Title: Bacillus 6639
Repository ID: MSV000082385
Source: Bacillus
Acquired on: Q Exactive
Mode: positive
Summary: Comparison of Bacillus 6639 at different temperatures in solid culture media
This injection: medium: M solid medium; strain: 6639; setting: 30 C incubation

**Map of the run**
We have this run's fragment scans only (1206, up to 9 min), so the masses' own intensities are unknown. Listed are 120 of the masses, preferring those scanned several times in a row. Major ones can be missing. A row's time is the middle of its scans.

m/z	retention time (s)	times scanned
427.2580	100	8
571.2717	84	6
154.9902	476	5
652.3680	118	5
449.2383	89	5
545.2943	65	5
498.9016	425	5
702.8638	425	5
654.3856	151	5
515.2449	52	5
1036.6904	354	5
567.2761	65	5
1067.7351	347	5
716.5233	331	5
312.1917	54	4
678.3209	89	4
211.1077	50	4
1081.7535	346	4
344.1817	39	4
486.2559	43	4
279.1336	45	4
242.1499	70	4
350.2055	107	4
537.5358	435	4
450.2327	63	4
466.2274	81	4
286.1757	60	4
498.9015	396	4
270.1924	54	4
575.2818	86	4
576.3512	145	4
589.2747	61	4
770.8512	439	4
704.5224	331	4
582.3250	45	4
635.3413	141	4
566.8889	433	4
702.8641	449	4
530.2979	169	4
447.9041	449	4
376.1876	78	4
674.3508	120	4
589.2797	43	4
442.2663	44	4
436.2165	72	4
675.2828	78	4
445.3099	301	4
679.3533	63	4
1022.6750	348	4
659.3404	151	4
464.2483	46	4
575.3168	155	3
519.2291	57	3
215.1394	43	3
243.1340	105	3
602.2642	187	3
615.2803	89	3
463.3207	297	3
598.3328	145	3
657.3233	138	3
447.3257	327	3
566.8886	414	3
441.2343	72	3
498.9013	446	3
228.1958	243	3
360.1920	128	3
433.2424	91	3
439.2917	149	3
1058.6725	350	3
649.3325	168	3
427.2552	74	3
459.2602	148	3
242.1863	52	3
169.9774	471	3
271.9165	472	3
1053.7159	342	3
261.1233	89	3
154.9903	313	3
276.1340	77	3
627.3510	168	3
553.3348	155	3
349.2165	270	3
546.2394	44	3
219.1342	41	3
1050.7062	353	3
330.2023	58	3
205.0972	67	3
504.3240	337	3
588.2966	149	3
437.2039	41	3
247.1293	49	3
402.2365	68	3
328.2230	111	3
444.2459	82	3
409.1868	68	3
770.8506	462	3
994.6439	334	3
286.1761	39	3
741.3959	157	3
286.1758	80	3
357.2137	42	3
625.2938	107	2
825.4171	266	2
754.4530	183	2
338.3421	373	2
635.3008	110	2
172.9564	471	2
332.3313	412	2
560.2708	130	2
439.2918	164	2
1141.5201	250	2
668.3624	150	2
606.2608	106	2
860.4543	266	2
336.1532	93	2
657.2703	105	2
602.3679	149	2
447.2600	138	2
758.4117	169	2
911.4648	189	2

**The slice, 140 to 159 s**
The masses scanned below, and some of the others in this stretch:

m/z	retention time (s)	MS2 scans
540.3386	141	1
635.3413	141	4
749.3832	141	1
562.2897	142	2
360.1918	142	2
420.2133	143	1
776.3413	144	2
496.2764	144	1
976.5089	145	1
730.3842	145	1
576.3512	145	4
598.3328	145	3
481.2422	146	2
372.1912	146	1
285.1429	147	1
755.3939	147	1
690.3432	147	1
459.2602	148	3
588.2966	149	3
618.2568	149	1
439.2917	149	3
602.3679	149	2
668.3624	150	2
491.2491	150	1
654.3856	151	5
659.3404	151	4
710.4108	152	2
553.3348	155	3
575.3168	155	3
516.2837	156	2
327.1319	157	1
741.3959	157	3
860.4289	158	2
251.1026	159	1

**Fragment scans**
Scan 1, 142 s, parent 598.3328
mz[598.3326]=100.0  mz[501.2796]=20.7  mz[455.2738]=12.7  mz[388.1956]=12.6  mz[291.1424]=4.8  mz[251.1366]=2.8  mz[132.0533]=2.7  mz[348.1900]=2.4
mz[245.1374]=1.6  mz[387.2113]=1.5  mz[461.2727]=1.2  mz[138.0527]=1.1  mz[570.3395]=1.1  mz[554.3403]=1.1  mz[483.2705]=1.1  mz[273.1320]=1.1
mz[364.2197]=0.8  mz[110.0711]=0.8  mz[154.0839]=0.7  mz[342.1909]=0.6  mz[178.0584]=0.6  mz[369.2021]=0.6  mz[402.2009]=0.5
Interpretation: Ion C28H45N7NaO6+, likely [M+Na]+ of C28H45N7O6; structure open. Confidence 1.00. Likely class: Polypeptides.
Peak formulas, by exact mass:
- 598.3326 = C28H45N7NaO6+ precursor
- 570.3395 = C27H45N7NaO5+ (loss of CO)
- 501.2796 = C23H38N6NaO5+ (loss of C5H7NO)
- 461.2727 = C22H38N4NaO5+
- 455.2738 = C22H36N6NaO3+
- 387.2113 = C17H28N6NaO3+
- 251.1366 = C11H20N2NaO3+
- 245.1374 = C11H18N4NaO+
- 132.0533 = C5H7N3Na+

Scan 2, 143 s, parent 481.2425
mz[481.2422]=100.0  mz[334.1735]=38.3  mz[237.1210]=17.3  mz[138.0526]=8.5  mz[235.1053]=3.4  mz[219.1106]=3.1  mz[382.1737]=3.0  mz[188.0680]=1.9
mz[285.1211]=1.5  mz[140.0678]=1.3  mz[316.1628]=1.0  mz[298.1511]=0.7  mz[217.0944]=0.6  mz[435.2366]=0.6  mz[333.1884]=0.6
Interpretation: Ion C24H34N4NaO5+, likely [M+Na]+ of C24H34N4O5; structure open. Confidence 0.99. Likely class: Polypeptides.
Peak formulas, by exact mass:
- 481.2422 = C24H34N4NaO5+ precursor
- 382.1737 = C19H25N3NaO4+ (loss of C5H9NO)
- 334.1735 = C15H25N3NaO4+
- 237.1210 = C10H18N2NaO3+
- 235.1053 = C10H16N2NaO3+
- 219.1106 = C10H16N2NaO2+
- 188.0680 = C9H11NNaO2+
- 138.0526 = C5H9NNaO2+
Structure candidates for C24H34N4O5 [M+Na]+, most likely first:
- CC(C)C(N)C(=O)N1CCCC1C(=O)N1CCCC1C(=O)NC(Cc1ccccc1)C(=O)O (in silico), p=22%
- something else, p=78%

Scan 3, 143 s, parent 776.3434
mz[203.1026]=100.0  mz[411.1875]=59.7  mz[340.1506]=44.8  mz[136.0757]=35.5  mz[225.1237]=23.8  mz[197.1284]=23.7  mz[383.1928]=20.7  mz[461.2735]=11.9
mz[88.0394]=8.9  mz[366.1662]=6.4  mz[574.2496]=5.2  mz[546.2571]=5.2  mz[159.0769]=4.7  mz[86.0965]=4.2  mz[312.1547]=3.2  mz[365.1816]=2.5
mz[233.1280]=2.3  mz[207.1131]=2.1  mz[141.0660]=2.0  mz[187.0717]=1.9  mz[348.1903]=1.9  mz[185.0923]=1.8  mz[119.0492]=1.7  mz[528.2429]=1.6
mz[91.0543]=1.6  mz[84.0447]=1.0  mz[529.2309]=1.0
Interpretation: Ion C35H50N7O13+, likely [M+H]+ of C35H49N7O13; structure open. Confidence 0.93. Likely class: Polypeptides.
Peak formulas, by exact mass:
- 546.2571 = C26H36N5O8+
- 225.1237 = C11H17N2O3+
- 203.1026 = C8H15N2O4+
- 197.1284 = C10H17N2O2+
- 159.0769 = C6H11N2O3+
- 136.0757 = C8H10NO+
- 88.0394 = C3H6NO2+
- 86.0965 = C5H12N+
Structure candidates for C35H49N7O13 [M+H]+, most likely first:
- CC(C)CC(NC(=O)C1CCC(=O)N1)C(=O)NC(CC(=O)O)C(=O)NC(C)C(=O)NC(Cc1ccc(O)cc1)C(=O)N1CCCC1C(=O)NC(CO)C(=O)O (in silico), p=10%
- something else, p=90%

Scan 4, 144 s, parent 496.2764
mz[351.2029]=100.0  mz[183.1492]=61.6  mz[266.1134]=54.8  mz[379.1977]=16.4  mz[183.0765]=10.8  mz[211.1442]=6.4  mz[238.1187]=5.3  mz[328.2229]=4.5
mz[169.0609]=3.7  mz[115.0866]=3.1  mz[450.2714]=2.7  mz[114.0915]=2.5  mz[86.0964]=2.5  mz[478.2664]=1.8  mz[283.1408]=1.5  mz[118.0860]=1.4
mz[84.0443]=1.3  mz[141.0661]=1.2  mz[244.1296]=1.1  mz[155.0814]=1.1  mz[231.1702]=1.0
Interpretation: Ion C23H38N5O7+, likely [M+H]+ of C23H37N5O7; structure open. Confidence 0.98. Likely class: Polypeptides.
Peak formulas, by exact mass:
- 379.1977 = C18H27N4O5+
- 351.2029 = C17H27N4O4+
- 328.2229 = C16H30N3O4+
- 266.1134 = C12H16N3O4+
- 238.1187 = C11H16N3O3+
- 211.1442 = C11H19N2O2+
- 183.1492 = C10H19N2O+
- 183.0765 = C8H11N2O3+
Structure candidates for C23H37N5O7 [M+H]+, most likely first:
- CCC(C)C(NC(=O)C1CCCN1C(=O)CNC(=O)C1CCC(=O)N1)C(=O)NC(C(=O)O)C(C)C (in silico), p=15%
- CC(C)CC(NC(=O)C1CCCN1C(=O)CNC(=O)C1CCC(=O)N1)C(=O)NC(C(=O)O)C(C)C (in silico), p=4%
- something else, p=81%

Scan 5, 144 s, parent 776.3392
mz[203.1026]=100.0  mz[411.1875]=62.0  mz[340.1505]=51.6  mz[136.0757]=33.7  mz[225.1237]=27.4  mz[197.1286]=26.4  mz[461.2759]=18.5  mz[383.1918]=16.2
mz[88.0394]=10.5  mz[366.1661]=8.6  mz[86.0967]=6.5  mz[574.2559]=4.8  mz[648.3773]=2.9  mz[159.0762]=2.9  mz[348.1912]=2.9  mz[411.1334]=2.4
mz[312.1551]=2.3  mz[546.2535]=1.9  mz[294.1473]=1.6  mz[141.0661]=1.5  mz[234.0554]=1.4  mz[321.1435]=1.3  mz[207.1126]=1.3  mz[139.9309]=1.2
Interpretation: By mass alone: 136.0757 C8H10NO+, 88.0394 C3H6NO2+, 86.0967 C5H12N+. Often a marker: 136.0757 (tyrosine immonium); isomers are possible.

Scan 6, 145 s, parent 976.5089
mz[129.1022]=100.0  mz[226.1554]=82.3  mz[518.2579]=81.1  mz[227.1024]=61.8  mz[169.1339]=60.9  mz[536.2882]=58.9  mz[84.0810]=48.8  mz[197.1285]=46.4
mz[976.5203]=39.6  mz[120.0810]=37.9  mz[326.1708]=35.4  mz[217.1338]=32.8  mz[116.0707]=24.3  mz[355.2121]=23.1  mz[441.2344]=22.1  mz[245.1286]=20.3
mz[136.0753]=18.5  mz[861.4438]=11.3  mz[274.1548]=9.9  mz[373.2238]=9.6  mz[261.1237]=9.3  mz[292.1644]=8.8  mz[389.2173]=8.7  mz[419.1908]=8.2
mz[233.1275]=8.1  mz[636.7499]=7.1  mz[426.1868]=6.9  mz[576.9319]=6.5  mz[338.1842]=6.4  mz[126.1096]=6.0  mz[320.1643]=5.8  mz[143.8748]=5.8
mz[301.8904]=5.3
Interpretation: By mass alone: 169.1339 C9H17N2O+, 129.1022 C6H13N2O+, 120.0810 C8H10N+, 116.0707 C5H10NO2+, 84.0810 C5H10N+. Often a marker: 120.0810 (phenylalanine immonium), 84.0810 (lysine or pipecolate immonium); isomers are possible.

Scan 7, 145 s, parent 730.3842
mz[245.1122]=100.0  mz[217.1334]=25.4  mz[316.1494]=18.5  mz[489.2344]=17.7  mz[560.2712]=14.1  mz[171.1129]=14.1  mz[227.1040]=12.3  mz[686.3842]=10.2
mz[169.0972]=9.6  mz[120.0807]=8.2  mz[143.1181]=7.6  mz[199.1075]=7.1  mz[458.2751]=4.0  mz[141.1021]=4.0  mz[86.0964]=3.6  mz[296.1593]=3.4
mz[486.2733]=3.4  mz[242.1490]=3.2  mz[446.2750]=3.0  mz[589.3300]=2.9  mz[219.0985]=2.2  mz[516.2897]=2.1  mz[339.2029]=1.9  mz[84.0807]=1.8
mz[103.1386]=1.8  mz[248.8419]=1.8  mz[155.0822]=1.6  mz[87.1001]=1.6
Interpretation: By mass alone: 171.1129 C8H15N2O2+, 169.0972 C8H13N2O2+, 143.1181 C7H15N2O+, 120.0807 C8H10N+.

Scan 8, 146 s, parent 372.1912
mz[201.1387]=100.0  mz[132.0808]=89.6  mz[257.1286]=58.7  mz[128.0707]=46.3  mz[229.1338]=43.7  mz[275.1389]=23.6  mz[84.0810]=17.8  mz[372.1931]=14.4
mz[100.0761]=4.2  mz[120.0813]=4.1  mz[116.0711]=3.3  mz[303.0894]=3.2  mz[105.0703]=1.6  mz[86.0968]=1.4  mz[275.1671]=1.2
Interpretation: Ion C20H26N3O4+, likely [M+H]+ of C20H25N3O4; structure open. Confidence 0.97. Likely class: Carboxylic acids and derivatives.
Peak formulas, by exact mass:
- 372.1931 = C20H26N3O4+ precursor
- 275.1389 = C15H19N2O3+ (loss of C5H7NO)
- 257.1286 = C15H17N2O2+
- 229.1338 = C14H17N2O+
- 201.1387 = C13H17N2+
- 132.0808 = C9H10N+
- 128.0707 = C6H10NO2+
- 120.0813 = C8H10N+
- 100.0761 = C5H10NO+
- 84.0810 = C5H10N+

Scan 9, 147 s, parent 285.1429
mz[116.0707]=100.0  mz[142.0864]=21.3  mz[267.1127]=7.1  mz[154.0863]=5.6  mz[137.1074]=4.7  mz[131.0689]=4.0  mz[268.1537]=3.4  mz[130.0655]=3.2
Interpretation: [M+H]+ of C16H17N3O2; probably cyclo(L-Trp-L-Pro), O=C1NC(Cc2c[nH]c3ccccc23)C(=O)N2CCCC12 or a near isomer. What was isolated is the M+1 isotope of that ion. Confidence 0.73.

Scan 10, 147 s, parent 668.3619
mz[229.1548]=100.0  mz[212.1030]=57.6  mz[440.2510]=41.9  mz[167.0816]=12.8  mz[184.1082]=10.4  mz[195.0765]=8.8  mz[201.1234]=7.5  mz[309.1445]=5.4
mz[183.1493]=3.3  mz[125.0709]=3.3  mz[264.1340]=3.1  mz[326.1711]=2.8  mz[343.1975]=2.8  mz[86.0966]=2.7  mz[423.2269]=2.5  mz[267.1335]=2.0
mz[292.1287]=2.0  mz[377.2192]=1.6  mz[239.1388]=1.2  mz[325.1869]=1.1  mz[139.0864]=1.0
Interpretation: Ion C30H50N7O10+, likely [M+H]+ of C30H49N7O10; structure open. Confidence 0.98. Likely class: Peptidomimetics.
Peak formulas, by exact mass:
- 309.1445 = C15H21N2O5+
- 229.1548 = C11H21N2O3+
- 212.1030 = C9H14N3O3+
- 201.1234 = C9H17N2O3+
- 195.0765 = C9H11N2O3+
- 184.1082 = C8H14N3O2+
- 167.0816 = C8H11N2O2+

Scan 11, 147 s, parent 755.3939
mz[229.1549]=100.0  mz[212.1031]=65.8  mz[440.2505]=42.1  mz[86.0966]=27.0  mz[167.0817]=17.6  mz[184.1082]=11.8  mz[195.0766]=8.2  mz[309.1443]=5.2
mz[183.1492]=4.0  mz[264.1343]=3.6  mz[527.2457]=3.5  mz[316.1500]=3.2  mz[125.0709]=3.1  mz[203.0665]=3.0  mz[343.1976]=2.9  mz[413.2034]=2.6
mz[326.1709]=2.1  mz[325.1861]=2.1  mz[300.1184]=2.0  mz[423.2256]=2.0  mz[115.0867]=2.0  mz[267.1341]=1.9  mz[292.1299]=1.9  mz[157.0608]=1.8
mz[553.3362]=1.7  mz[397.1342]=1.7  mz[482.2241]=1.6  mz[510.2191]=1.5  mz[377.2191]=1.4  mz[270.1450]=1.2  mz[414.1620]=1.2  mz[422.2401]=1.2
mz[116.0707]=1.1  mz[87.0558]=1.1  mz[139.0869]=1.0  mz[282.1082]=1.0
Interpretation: Ion C33H55N8O12+, likely [M+H]+ of C33H54N8O12; structure open. Confidence 0.95.
Peak formulas, by exact mass:
- 309.1443 = C15H21N2O5+
- 229.1549 = C11H21N2O3+
- 212.1031 = C9H14N3O3+
- 195.0766 = C9H11N2O3+
- 184.1082 = C8H14N3O2+
- 167.0817 = C8H11N2O2+
- 86.0966 = C5H12N+

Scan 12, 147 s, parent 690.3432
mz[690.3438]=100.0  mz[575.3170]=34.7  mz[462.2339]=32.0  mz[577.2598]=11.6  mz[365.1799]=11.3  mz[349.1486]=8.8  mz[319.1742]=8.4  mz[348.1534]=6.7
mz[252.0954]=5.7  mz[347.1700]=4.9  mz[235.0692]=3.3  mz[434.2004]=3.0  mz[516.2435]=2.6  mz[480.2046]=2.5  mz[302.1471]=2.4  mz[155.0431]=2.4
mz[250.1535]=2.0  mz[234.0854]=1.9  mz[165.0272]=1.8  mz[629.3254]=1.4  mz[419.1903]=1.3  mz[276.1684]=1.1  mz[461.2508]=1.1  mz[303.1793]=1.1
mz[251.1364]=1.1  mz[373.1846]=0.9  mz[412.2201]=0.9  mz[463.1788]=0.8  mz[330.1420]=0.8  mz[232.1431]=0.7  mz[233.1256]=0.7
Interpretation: Elutes with scan 10, and together they fit one molecule, C30H49N7O10, as [M+H]+ there and [M+Na]+ here. That would make the ion C30H49N7NaO10+.
Peak formulas, by exact mass:
- 690.3438 = C30H49N7NaO10+ precursor
- 252.0954 = C9H15N3NaO4+
- 250.1535 = C11H21N3NaO2+
- 235.0692 = C9H12N2NaO4+
- 234.0854 = C9H13N3NaO3+
- 165.0272 = C5H6N2NaO3+
- 155.0431 = C4H8N2NaO3+

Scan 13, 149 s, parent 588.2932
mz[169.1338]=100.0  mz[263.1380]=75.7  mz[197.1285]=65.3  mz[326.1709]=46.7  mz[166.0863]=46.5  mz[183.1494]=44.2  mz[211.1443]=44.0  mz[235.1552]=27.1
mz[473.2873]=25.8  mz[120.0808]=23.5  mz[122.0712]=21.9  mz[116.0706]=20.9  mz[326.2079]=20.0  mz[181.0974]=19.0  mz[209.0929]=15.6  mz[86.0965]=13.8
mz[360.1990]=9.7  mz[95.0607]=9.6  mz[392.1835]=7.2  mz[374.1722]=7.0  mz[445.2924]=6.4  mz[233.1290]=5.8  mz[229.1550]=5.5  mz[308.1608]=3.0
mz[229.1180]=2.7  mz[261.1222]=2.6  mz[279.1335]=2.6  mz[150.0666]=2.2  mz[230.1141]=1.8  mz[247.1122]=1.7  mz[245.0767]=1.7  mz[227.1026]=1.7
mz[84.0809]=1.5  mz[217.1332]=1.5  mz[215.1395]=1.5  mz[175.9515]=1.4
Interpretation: By mass alone: 169.1338 C9H17N2O+, 122.0712 C6H8N3+, 120.0808 C8H10N+, 116.0706 C5H10NO2+, 95.0607 C5H7N2+, 86.0965 C5H12N+. Often a marker: 120.0808 (phenylalanine immonium); isomers are possible.

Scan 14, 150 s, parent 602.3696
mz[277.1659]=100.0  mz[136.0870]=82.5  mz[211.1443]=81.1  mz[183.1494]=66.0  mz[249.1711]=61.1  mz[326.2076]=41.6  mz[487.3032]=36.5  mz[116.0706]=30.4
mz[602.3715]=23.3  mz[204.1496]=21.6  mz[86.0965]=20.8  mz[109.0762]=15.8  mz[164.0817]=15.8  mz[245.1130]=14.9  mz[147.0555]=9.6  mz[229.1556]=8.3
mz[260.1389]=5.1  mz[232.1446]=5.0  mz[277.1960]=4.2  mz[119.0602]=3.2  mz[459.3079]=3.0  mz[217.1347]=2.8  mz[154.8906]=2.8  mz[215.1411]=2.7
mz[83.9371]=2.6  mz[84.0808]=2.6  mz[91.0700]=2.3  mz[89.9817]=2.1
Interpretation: By mass alone: 136.0870 C7H10N3+, 116.0706 C5H10NO2+, 109.0762 C6H9N2+, 86.0965 C5H12N+. Often a marker: 86.0965 (leucine or isoleucine immonium); isomers are possible.

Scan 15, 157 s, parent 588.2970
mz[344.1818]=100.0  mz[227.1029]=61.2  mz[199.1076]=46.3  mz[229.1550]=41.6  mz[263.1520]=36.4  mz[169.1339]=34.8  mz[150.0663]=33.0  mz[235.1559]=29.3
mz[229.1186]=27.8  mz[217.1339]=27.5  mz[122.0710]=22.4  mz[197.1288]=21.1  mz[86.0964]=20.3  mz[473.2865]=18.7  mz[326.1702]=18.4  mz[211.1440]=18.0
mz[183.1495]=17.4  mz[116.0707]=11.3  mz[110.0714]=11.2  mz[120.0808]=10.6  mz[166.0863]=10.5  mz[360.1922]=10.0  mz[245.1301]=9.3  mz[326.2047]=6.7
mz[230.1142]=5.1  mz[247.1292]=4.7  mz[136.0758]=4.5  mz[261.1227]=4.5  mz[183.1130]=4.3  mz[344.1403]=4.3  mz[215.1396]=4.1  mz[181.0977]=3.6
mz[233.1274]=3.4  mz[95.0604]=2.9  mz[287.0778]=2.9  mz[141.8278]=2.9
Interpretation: By mass alone: 169.1339 C9H17N2O+, 122.0710 C6H8N3+, 120.0808 C8H10N+, 116.0707 C5H10NO2+, 110.0714 C5H8N3+, 86.0964 C5H12N+. Often a marker: 86.0964 (leucine or isoleucine immonium); isomers are possible.

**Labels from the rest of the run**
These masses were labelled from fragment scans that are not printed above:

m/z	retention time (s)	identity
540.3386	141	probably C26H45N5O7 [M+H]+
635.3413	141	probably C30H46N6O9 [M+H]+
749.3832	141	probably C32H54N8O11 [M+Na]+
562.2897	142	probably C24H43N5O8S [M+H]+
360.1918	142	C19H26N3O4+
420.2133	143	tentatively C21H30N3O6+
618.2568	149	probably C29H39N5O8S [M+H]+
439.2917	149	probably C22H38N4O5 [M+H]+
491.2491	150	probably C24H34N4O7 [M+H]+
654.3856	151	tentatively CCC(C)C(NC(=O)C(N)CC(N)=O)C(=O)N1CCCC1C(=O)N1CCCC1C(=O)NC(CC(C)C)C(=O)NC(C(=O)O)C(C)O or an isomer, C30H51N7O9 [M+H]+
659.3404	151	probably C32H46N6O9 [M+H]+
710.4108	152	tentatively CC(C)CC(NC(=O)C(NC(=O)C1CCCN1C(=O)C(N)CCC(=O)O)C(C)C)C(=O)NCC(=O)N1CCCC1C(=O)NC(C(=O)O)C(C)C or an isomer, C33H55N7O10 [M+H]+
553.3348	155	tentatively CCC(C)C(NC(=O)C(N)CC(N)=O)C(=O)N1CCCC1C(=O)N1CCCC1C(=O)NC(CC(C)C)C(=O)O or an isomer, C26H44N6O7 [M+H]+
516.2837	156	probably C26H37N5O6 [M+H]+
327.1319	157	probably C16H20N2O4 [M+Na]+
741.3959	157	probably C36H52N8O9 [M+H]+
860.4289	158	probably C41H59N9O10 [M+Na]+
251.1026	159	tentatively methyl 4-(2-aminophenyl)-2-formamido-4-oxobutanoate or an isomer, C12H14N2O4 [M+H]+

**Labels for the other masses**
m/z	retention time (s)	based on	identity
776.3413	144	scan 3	probably C35H49N7O13 [M+H]+
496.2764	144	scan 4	probably C23H37N5O7 [M+H]+
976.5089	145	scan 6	unlabelled
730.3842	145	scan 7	unlabelled
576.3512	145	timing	probably [M+H]+ of the molecule that gives 598.3328 (C28H45N7O6)
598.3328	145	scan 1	probably C28H45N7O6 [M+Na]+
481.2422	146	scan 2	probably C24H34N4O5 [M+Na]+
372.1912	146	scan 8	probably C20H25N3O4 [M+H]+
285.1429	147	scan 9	perhaps an isotope peak of C16H18N3O2+
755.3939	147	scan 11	probably C33H54N8O12 [M+H]+
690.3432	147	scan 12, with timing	probably [M+Na]+ of the molecule that gives 668.3624 (C30H49N7O10)
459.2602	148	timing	probably [M+H]+ of the molecule that gives 481.2422 (C24H34N4O5)
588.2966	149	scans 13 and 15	unlabelled
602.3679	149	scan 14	unlabelled
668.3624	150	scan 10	probably C30H49N7O10 [M+H]+
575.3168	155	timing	probably [M+Na]+ of the molecule that gives 553.3348 (C26H44N6O7)

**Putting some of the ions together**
- At 145 s, 2 masses probably come from one molecule, C28H45N7O6: 598.3328 [M+Na]+ and 576.3512 [M+H]+.
- At 146 s, 2 masses probably come from one molecule, C24H34N4O5: 481.2422 [M+Na]+ and 459.2602 [M+H]+.
- At 150 s, 2 masses probably come from one molecule, C30H49N7O10: 668.3624 [M+H]+ and 690.3432 [M+Na]+.
- At 155 s, 2 masses probably come from one molecule, tentatively CCC(C)C(NC(=O)C(N)CC(N)=O)C(=O)N1CCCC1C(=O)N1CCCC1C(=O)NC(CC(C)C)C(=O)O or an isomer (C26H44N6O7): 553.3348 [M+H]+ and 575.3168 [M+Na]+.